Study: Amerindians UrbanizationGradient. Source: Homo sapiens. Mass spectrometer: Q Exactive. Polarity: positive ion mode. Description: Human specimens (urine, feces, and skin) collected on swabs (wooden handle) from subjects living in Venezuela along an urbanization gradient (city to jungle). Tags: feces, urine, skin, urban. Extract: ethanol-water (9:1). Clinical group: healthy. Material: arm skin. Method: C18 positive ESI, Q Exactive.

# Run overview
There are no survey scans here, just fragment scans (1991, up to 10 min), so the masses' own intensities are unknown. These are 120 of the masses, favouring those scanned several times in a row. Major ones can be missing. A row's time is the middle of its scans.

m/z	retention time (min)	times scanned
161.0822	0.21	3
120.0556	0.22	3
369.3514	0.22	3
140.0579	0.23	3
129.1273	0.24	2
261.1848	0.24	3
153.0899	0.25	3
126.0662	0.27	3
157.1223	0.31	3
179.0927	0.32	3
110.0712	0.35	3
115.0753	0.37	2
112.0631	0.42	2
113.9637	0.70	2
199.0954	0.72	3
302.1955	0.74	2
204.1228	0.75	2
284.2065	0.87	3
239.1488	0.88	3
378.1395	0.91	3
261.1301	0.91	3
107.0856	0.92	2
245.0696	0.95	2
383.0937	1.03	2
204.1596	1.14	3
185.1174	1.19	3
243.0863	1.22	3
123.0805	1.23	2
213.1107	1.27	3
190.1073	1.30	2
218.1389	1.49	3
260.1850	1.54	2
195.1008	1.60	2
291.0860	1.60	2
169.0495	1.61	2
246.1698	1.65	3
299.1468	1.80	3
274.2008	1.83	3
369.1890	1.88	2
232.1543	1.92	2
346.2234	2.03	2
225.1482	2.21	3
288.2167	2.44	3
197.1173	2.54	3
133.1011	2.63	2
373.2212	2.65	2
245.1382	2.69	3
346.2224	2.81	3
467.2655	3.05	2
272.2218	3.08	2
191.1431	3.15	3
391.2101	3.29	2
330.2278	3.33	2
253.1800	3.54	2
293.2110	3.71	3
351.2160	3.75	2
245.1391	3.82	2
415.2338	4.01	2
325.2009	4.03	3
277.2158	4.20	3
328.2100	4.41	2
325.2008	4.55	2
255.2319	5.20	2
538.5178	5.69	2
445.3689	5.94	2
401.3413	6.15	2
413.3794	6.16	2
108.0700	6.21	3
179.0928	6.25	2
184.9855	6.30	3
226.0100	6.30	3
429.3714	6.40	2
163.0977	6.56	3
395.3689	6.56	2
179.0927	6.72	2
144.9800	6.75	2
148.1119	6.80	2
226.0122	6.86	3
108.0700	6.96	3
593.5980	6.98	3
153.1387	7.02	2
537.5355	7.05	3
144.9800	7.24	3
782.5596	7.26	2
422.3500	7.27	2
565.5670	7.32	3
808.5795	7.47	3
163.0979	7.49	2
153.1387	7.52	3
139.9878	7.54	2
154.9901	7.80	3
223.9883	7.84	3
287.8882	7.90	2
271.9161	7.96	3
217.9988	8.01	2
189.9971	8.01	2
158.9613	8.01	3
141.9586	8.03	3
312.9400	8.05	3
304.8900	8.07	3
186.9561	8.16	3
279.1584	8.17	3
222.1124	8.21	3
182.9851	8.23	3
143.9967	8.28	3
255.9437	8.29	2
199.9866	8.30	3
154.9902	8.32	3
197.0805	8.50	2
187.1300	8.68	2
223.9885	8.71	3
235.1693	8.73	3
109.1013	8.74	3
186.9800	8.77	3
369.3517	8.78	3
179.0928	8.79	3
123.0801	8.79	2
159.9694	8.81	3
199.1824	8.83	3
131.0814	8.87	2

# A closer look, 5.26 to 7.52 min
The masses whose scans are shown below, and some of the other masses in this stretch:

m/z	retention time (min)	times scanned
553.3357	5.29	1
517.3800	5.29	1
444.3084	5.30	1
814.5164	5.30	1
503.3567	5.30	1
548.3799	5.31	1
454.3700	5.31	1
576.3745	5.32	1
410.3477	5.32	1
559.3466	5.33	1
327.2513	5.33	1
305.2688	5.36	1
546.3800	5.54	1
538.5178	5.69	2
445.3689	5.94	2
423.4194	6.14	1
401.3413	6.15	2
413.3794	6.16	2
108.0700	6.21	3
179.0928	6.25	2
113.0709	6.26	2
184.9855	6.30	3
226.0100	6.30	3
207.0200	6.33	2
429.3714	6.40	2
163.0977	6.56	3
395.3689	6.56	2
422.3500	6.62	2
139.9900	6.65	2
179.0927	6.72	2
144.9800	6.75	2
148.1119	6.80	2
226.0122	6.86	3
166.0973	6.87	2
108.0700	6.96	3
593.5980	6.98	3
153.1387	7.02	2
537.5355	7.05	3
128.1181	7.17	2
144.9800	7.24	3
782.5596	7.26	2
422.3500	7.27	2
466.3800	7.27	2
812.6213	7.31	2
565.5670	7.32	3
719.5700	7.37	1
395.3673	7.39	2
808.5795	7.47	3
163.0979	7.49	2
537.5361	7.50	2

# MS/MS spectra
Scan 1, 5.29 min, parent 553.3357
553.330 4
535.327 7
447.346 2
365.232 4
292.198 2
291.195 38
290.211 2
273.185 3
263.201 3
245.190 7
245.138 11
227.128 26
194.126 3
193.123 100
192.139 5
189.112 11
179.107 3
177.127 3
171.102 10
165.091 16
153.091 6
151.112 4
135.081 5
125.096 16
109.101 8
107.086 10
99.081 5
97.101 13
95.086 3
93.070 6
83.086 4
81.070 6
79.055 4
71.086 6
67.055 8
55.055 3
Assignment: Ion formula probably C28H50NaO9+.
Peak formulas, by exact mass:
553.330 C28H50NaO9+ precursor
535.327 C28H48NaO8+ (H2O lost)
245.190 C17H25O+
245.138 C12H21O5+
227.128 C12H19O4+
193.123 C12H17O2+
189.112 C9H17O4+
171.102 C9H15O3+
165.091 C10H13O2+
153.091 C9H13O2+
151.112 C10H15O+
109.101 C8H13+
107.086 C8H11+
99.081 C6H11O+
97.101 C7H13+
93.070 C7H9+
83.086 C6H11+
81.070 C6H9+
79.055 C6H7+
71.086 C5H11+
67.055 C5H7+

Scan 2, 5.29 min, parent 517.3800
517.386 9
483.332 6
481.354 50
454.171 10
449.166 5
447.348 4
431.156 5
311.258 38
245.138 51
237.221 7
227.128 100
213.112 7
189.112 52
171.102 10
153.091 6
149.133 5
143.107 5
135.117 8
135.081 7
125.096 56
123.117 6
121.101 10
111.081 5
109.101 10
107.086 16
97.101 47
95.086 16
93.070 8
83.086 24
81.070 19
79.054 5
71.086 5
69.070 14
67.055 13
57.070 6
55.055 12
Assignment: By mass alone: 135.117 C10H15+, 123.117 C9H15+, 109.101 C8H13+, 107.086 C8H11+, 97.101 C7H13+, 95.086 C7H11+, 93.070 C7H9+, 83.086 C6H11+, 81.070 C6H9+, 79.054 C6H7+, 69.070 C5H9+, 67.055 C5H7+, 57.070 C4H9+, 55.055 C4H7+.

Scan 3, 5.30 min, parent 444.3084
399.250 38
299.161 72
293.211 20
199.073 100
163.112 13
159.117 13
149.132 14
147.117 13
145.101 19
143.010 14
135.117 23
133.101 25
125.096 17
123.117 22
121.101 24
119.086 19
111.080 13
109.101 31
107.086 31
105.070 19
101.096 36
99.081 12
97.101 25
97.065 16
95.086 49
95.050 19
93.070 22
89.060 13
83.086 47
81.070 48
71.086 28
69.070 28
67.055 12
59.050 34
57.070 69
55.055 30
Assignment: Neutral losses: C2H7N to 399.250. By mass alone: 159.117 C12H15+, 149.132 C11H17+, 147.117 C11H15+, 145.101 C11H13+, 135.117 C10H15+, 123.117 C9H15+, 119.086 C9H11+, 109.101 C8H13+, 107.086 C8H11+, 105.070 C8H9+, 97.101 C7H13+, 95.086 C7H11+, 95.050 C6H7O+, 93.070 C7H9+, 89.060 C4H9O2+, 83.086 C6H11+, 81.070 C6H9+, 71.086 C5H11+, 69.070 C5H9+, 67.055 C5H7+, 59.050 C3H7O+, 57.070 C4H9+, 55.055 C4H7+.

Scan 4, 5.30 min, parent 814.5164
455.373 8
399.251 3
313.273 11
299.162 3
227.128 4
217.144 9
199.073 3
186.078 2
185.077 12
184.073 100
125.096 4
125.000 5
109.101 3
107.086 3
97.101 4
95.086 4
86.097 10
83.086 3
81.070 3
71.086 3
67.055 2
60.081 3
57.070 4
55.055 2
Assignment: Ion formula probably C36H82NO14P2+. Another ion of the same compound would help confirm this.
Peak formulas, by exact mass:
313.273 C19H37O3+
217.144 C11H21O4+
184.073 C5H15NO4P+
125.000 C2H6O4P+
97.101 C7H13+
95.086 C7H11+
86.097 C5H12N+
57.070 C4H9+

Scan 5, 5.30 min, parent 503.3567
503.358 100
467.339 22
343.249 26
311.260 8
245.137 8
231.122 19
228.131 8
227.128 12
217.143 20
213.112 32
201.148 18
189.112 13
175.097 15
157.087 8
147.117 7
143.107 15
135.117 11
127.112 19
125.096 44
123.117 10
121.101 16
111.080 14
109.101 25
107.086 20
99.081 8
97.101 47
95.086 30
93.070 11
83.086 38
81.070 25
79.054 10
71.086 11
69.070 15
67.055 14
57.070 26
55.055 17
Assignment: Ion C25H52NaO8+, likely [M+Na]+ of C25H52O8; structure open. Class: Organooxygen compounds. Another ion of the same compound would help confirm this.
Peak formulas, by exact mass:
503.358 C25H52NaO8+ precursor
231.122 C11H19O5+
227.128 C12H19O4+
217.143 C11H21O4+
213.112 C11H17O4+
201.148 C11H21O3+
189.112 C9H17O4+
175.097 C8H15O4+
157.087 C8H13O3+
147.117 C11H15+
143.107 C8H15O2+
135.117 C10H15+
127.112 C8H15O+
123.117 C9H15+
111.080 C7H11O+
109.101 C8H13+
107.086 C8H11+
99.081 C6H11O+
97.101 C7H13+
95.086 C7H11+
93.070 C7H9+
83.086 C6H11+
81.070 C6H9+
79.054 C6H7+
71.086 C5H11+
69.070 C5H9+
67.055 C5H7+
57.070 C4H9+
55.055 C4H7+

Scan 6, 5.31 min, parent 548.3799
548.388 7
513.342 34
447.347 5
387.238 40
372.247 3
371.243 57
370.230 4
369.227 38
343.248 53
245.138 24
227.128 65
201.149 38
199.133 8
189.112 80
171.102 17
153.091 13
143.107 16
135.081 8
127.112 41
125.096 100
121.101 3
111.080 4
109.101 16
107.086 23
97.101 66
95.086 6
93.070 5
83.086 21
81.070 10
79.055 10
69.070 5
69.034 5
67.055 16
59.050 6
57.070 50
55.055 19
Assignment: Ion formula probably C28H54NO9+.
Peak formulas, by exact mass:
513.342 C28H49O8+ (H2O + NH3 lost)
387.238 C20H35O7+
371.243 C20H35O6+
343.248 C19H35O5+
245.138 C12H21O5+
227.128 C12H19O4+
201.149 C11H21O3+
199.133 C11H19O3+
189.112 C9H17O4+
171.102 C9H15O3+
153.091 C9H13O2+
143.107 C8H15O2+
127.112 C8H15O+
109.101 C8H13+
107.086 C8H11+
97.101 C7H13+
95.086 C7H11+
93.070 C7H9+
83.086 C6H11+
81.070 C6H9+
79.055 C6H7+
69.070 C5H9+
69.034 C4H5O+
67.055 C5H7+
59.050 C3H7O+
57.070 C4H9+
55.055 C4H7+

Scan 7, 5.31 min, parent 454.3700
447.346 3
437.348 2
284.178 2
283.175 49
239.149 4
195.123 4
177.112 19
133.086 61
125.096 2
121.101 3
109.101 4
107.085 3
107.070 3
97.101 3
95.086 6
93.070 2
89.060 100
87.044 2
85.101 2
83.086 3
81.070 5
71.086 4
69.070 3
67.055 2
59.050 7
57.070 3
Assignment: [M+NH4]+ of C23H48O7; a weak lead is CCCCCCCCCCCOCCOCCOCCOCCOCCOCCO or something close to it. Class: Organooxygen compounds.
Peak formulas, by exact mass:
283.175 C12H27O7+
177.112 C8H17O4+
109.101 C8H13+
95.086 C7H11+
89.060 C4H9O2+
81.070 C6H9+
59.050 C3H7O+

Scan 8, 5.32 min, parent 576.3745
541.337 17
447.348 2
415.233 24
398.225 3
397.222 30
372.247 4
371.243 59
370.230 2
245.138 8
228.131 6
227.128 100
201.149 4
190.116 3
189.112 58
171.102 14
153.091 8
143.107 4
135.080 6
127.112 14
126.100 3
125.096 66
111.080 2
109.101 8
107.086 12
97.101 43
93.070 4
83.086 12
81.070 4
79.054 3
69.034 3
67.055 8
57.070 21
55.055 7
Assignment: Ion formula probably C29H54NO10+.
Peak formulas, by exact mass:
541.337 C29H49O9+ (H2O + NH3 lost)
415.233 C21H35O8+
371.243 C20H35O6+
245.138 C12H21O5+
227.128 C12H19O4+
189.112 C9H17O4+
171.102 C9H15O3+
153.091 C9H13O2+
143.107 C8H15O2+
127.112 C8H15O+
109.101 C8H13+
107.086 C8H11+
97.101 C7H13+
83.086 C6H11+
81.070 C6H9+
67.055 C5H7+
57.070 C4H9+
55.055 C4H7+

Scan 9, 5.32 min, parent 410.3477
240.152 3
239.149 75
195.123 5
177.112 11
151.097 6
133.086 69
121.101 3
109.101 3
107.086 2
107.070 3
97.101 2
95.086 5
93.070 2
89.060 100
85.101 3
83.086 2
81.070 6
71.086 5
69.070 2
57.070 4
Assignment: [M+NH4]+ of C21H44O6; a weak lead is 2-[2-[2-[2-(2-undecoxyethoxy)ethoxy]ethoxy]ethoxy]ethanol, CCCCCCCCCCCOCCOCCOCCOCCOCCO or something close to it. Class: Organooxygen compounds.
Peak formulas, by exact mass:
239.149 C10H23O6+
195.123 C8H19O5+
151.097 C6H15O4+
95.086 C7H11+
81.070 C6H9+
71.086 C5H11+
57.070 C4H9+

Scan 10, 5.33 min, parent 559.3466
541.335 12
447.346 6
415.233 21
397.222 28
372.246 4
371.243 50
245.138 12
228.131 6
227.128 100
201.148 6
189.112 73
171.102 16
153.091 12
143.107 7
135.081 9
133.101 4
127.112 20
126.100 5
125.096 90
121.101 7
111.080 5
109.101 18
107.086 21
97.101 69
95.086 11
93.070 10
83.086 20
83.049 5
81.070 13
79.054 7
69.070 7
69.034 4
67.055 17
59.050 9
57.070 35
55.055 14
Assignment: Ion formula probably C29H51O10+.
Peak formulas, by exact mass:
541.335 C29H49O9+ (H2O lost)
447.346 C28H47O4+
415.233 C21H35O8+
397.222 C21H33O7+
371.243 C20H35O6+
245.138 C12H21O5+
227.128 C12H19O4+
201.148 C11H21O3+
189.112 C9H17O4+
171.102 C9H15O3+
153.091 C9H13O2+
143.107 C8H15O2+
127.112 C8H15O+
111.080 C7H11O+
109.101 C8H13+
107.086 C8H11+
97.101 C7H13+
95.086 C7H11+
93.070 C7H9+
83.086 C6H11+
83.049 C5H7O+
81.070 C6H9+
79.054 C6H7+
69.070 C5H9+
69.034 C4H5O+
67.055 C5H7+
59.050 C3H7O+
57.070 C4H9+
55.055 C4H7+

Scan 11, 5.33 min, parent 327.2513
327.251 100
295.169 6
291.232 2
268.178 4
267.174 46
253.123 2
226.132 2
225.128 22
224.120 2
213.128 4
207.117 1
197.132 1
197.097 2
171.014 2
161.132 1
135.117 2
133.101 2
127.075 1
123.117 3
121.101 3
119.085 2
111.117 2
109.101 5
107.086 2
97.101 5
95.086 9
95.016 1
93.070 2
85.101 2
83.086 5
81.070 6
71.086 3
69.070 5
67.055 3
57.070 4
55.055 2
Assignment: By mass alone: 123.117 C9H15+, 109.101 C8H13+, 97.101 C7H13+, 95.086 C7H11+, 83.086 C6H11+, 81.070 C6H9+, 71.086 C5H11+, 69.070 C5H9+, 67.055 C5H7+, 57.070 C4H9+.

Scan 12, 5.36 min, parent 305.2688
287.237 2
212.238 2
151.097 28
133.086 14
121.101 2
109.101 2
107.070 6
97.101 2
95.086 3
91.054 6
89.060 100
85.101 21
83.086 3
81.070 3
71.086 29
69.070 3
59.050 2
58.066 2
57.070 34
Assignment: [M+H]+ of C17H36O4; a weak lead is 2-[2-(2-undecoxyethoxy)ethoxy]ethanol, CCCCCCCCCCCOCCOCCOCCO or something close to it. Class: Organooxygen compounds.
Peak formulas, by exact mass:
151.097 C6H15O4+
107.070 C4H11O3+
91.054 C7H7+
85.101 C6H13+
71.086 C5H11+
57.070 C4H9+

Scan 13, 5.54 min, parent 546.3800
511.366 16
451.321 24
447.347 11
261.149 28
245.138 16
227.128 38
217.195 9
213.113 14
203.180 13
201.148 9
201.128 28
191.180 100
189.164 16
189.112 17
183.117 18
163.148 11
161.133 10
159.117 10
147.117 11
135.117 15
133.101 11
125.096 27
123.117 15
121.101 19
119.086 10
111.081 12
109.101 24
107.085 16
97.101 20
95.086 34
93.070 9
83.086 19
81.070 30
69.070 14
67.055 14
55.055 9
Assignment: Ion C32H52NO6+, likely [M+NH4]+ of C32H48O6; structure open.
Peak formulas, by exact mass:
511.366 C32H49NO4+•
451.321 C30H43O3+
447.347 C28H47O4+ (C4H5NO2 lost)
261.149 C16H21O3+
245.138 C12H21O5+
227.128 C12H19O4+
217.195 C16H25+
213.113 C11H17O4+
203.180 C15H23+
201.148 C11H21O3+
201.128 C14H17O+
191.180 C14H23+
189.164 C14H21+
189.112 C9H17O4+
183.117 C14H15+
163.148 C12H19+
161.133 C12H17+
159.117 C12H15+
147.117 C11H15+
135.117 C10H15+
123.117 C9H15+
119.086 C9H11+
111.081 C7H11O+
109.101 C8H13+
107.085 C8H11+
97.101 C7H13+
95.086 C7H11+
93.070 C7H9+
83.086 C6H11+
81.070 C6H9+
69.070 C5H9+
67.055 C5H7+
55.055 C4H7+

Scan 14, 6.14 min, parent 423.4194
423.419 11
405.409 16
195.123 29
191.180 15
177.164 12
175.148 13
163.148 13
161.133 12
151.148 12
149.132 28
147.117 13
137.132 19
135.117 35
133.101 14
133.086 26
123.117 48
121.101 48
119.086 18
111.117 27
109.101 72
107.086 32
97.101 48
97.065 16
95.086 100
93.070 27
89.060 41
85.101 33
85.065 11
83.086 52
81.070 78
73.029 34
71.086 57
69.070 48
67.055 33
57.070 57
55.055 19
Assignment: Ion C28H55O2+, likely [M+H]+ of C28H54O2; structure open.
Peak formulas, by exact mass:
423.419 C28H55O2+ precursor
405.409 C28H53O+ (H2O lost)
191.180 C14H23+
177.164 C13H21+
175.148 C13H19+
163.148 C12H19+
161.133 C12H17+
151.148 C11H19+
149.132 C11H17+
147.117 C11H15+
137.132 C10H17+
135.117 C10H15+
123.117 C9H15+
119.086 C9H11+
111.117 C8H15+
109.101 C8H13+
107.086 C8H11+
97.101 C7H13+
97.065 C6H9O+
95.086 C7H11+
93.070 C7H9+
85.101 C6H13+
85.065 C5H9O+
83.086 C6H11+
81.070 C6H9+
73.029 C3H5O2+
71.086 C5H11+
69.070 C5H9+
67.055 C5H7+
57.070 C4H9+
55.055 C4H7+

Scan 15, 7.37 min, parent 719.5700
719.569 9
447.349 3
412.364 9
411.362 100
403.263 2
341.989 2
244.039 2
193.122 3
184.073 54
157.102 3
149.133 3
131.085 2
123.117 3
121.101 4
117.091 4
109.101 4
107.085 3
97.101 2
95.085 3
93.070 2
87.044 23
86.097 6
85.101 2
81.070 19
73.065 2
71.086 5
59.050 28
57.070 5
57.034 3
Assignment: Ion C39H80N2O7P+, likely [M+H]+ of C39H79N2O7P; structure open. This scan alone may not settle the call.
Peak formulas, by exact mass:
719.569 C39H80N2O7P+ precursor
184.073 C5H15NO4P+
117.091 C6H13O2+
87.044 C4H7O2+
86.097 C5H12N+
81.070 C6H9+
71.086 C5H11+
59.050 C3H7O+
57.070 C4H9+

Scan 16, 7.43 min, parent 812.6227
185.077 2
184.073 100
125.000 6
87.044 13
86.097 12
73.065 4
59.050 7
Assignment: [M+H]+ of PC 38:3, C46H86NO8P.
Peak formulas, by exact mass:
184.073 C5H15NO4P+
125.000 C2H6O4P+
87.044 C4H7O2+
86.097 C5H12N+
59.050 C3H7O+

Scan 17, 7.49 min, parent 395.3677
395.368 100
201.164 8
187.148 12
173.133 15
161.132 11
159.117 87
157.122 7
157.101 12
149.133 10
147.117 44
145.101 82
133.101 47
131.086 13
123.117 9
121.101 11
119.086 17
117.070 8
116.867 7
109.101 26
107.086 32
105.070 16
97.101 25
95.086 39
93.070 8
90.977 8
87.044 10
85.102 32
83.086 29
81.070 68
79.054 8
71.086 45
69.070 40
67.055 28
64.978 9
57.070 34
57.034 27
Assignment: Ion C29H47+, likely [M+H-2H2O]+ of C29H50O2; structure open. Class: Steroids and steroid derivatives.
Peak formulas, by exact mass:
395.368 C29H47+ precursor
201.164 C15H21+
187.148 C14H19+
173.133 C13H17+
161.132 C12H17+
159.117 C12H15+
157.101 C12H13+
149.133 C11H17+
147.117 C11H15+
145.101 C11H13+
131.086 C10H11+
123.117 C9H15+
119.086 C9H11+
117.070 C9H9+
109.101 C8H13+
107.086 C8H11+
105.070 C8H9+
97.101 C7H13+
95.086 C7H11+
93.070 C7H9+
85.102 C6H13+
83.086 C6H11+
81.070 C6H9+
79.054 C6H7+
71.086 C5H11+
69.070 C5H9+
67.055 C5H7+
57.070 C4H9+

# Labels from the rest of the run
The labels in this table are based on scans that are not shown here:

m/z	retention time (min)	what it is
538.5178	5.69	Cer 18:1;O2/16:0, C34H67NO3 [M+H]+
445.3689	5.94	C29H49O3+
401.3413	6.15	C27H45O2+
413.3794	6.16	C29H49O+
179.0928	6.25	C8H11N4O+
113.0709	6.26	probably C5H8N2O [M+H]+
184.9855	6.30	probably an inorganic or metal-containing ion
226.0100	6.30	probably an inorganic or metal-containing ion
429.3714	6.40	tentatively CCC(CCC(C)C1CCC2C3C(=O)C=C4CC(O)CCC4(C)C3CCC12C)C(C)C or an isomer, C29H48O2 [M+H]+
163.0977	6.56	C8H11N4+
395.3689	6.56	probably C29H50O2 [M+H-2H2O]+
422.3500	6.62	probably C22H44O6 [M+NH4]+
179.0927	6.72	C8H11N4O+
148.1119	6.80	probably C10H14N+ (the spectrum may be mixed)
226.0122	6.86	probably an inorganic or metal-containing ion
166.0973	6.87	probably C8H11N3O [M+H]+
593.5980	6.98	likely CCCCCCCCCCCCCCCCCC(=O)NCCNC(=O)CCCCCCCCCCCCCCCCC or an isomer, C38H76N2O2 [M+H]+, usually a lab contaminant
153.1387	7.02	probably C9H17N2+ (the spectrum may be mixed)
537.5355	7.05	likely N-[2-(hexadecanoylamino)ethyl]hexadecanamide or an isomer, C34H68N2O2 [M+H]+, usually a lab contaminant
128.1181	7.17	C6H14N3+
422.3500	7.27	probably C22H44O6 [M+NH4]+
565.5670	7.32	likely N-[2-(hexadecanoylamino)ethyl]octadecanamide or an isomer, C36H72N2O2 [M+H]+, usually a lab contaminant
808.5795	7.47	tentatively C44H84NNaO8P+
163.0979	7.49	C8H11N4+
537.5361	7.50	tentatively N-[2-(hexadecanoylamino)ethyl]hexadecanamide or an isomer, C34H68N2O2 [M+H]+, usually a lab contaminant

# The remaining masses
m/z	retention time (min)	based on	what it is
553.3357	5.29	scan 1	tentatively C28H50NaO9+
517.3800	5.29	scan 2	unknown
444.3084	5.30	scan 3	unknown
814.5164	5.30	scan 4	tentatively C36H82NO14P2+
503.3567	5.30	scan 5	probably C25H52O8 [M+Na]+
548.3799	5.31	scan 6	tentatively C28H54NO9+
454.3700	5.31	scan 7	tentatively CCCCCCCCCCCOCCOCCOCCOCCOCCOCCO or an isomer, C23H48O7 [M+NH4]+, usually a lab contaminant
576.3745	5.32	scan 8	tentatively C29H54NO10+
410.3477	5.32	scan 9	tentatively 2-[2-[2-[2-(2-undecoxyethoxy)ethoxy]ethoxy]ethoxy]ethanol or an isomer, C21H44O6 [M+NH4]+, usually a lab contaminant
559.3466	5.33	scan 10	tentatively C29H51O10+
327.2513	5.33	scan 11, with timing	probably [M+Na]+ of the molecule that gives 305.2688 (tentatively 2-[2-(2-undecoxyethoxy)ethoxy]ethanol or an isomer), usually a lab contaminant
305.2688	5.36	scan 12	tentatively 2-[2-(2-undecoxyethoxy)ethoxy]ethanol or an isomer, C17H36O4 [M+H]+, usually a lab contaminant
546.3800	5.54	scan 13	probably C32H48O6 [M+NH4]+
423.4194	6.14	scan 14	probably C28H54O2 [M+H]+
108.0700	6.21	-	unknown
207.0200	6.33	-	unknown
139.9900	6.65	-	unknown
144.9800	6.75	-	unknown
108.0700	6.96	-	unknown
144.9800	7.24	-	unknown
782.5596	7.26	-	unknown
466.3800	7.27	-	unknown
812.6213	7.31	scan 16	PC 38:3, C46H86NO8P [M+H]+
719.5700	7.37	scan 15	probably C39H79N2O7P [M+H]+
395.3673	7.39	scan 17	probably C29H50O2 [M+H-2H2O]+

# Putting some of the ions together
- At 5.36 min, 2 masses probably come from one molecule, tentatively 2-[2-(2-undecoxyethoxy)ethoxy]ethanol or an isomer (C17H36O4), usually a lab contaminant: 305.2688 [M+H]+ and 327.2513 [M+Na]+.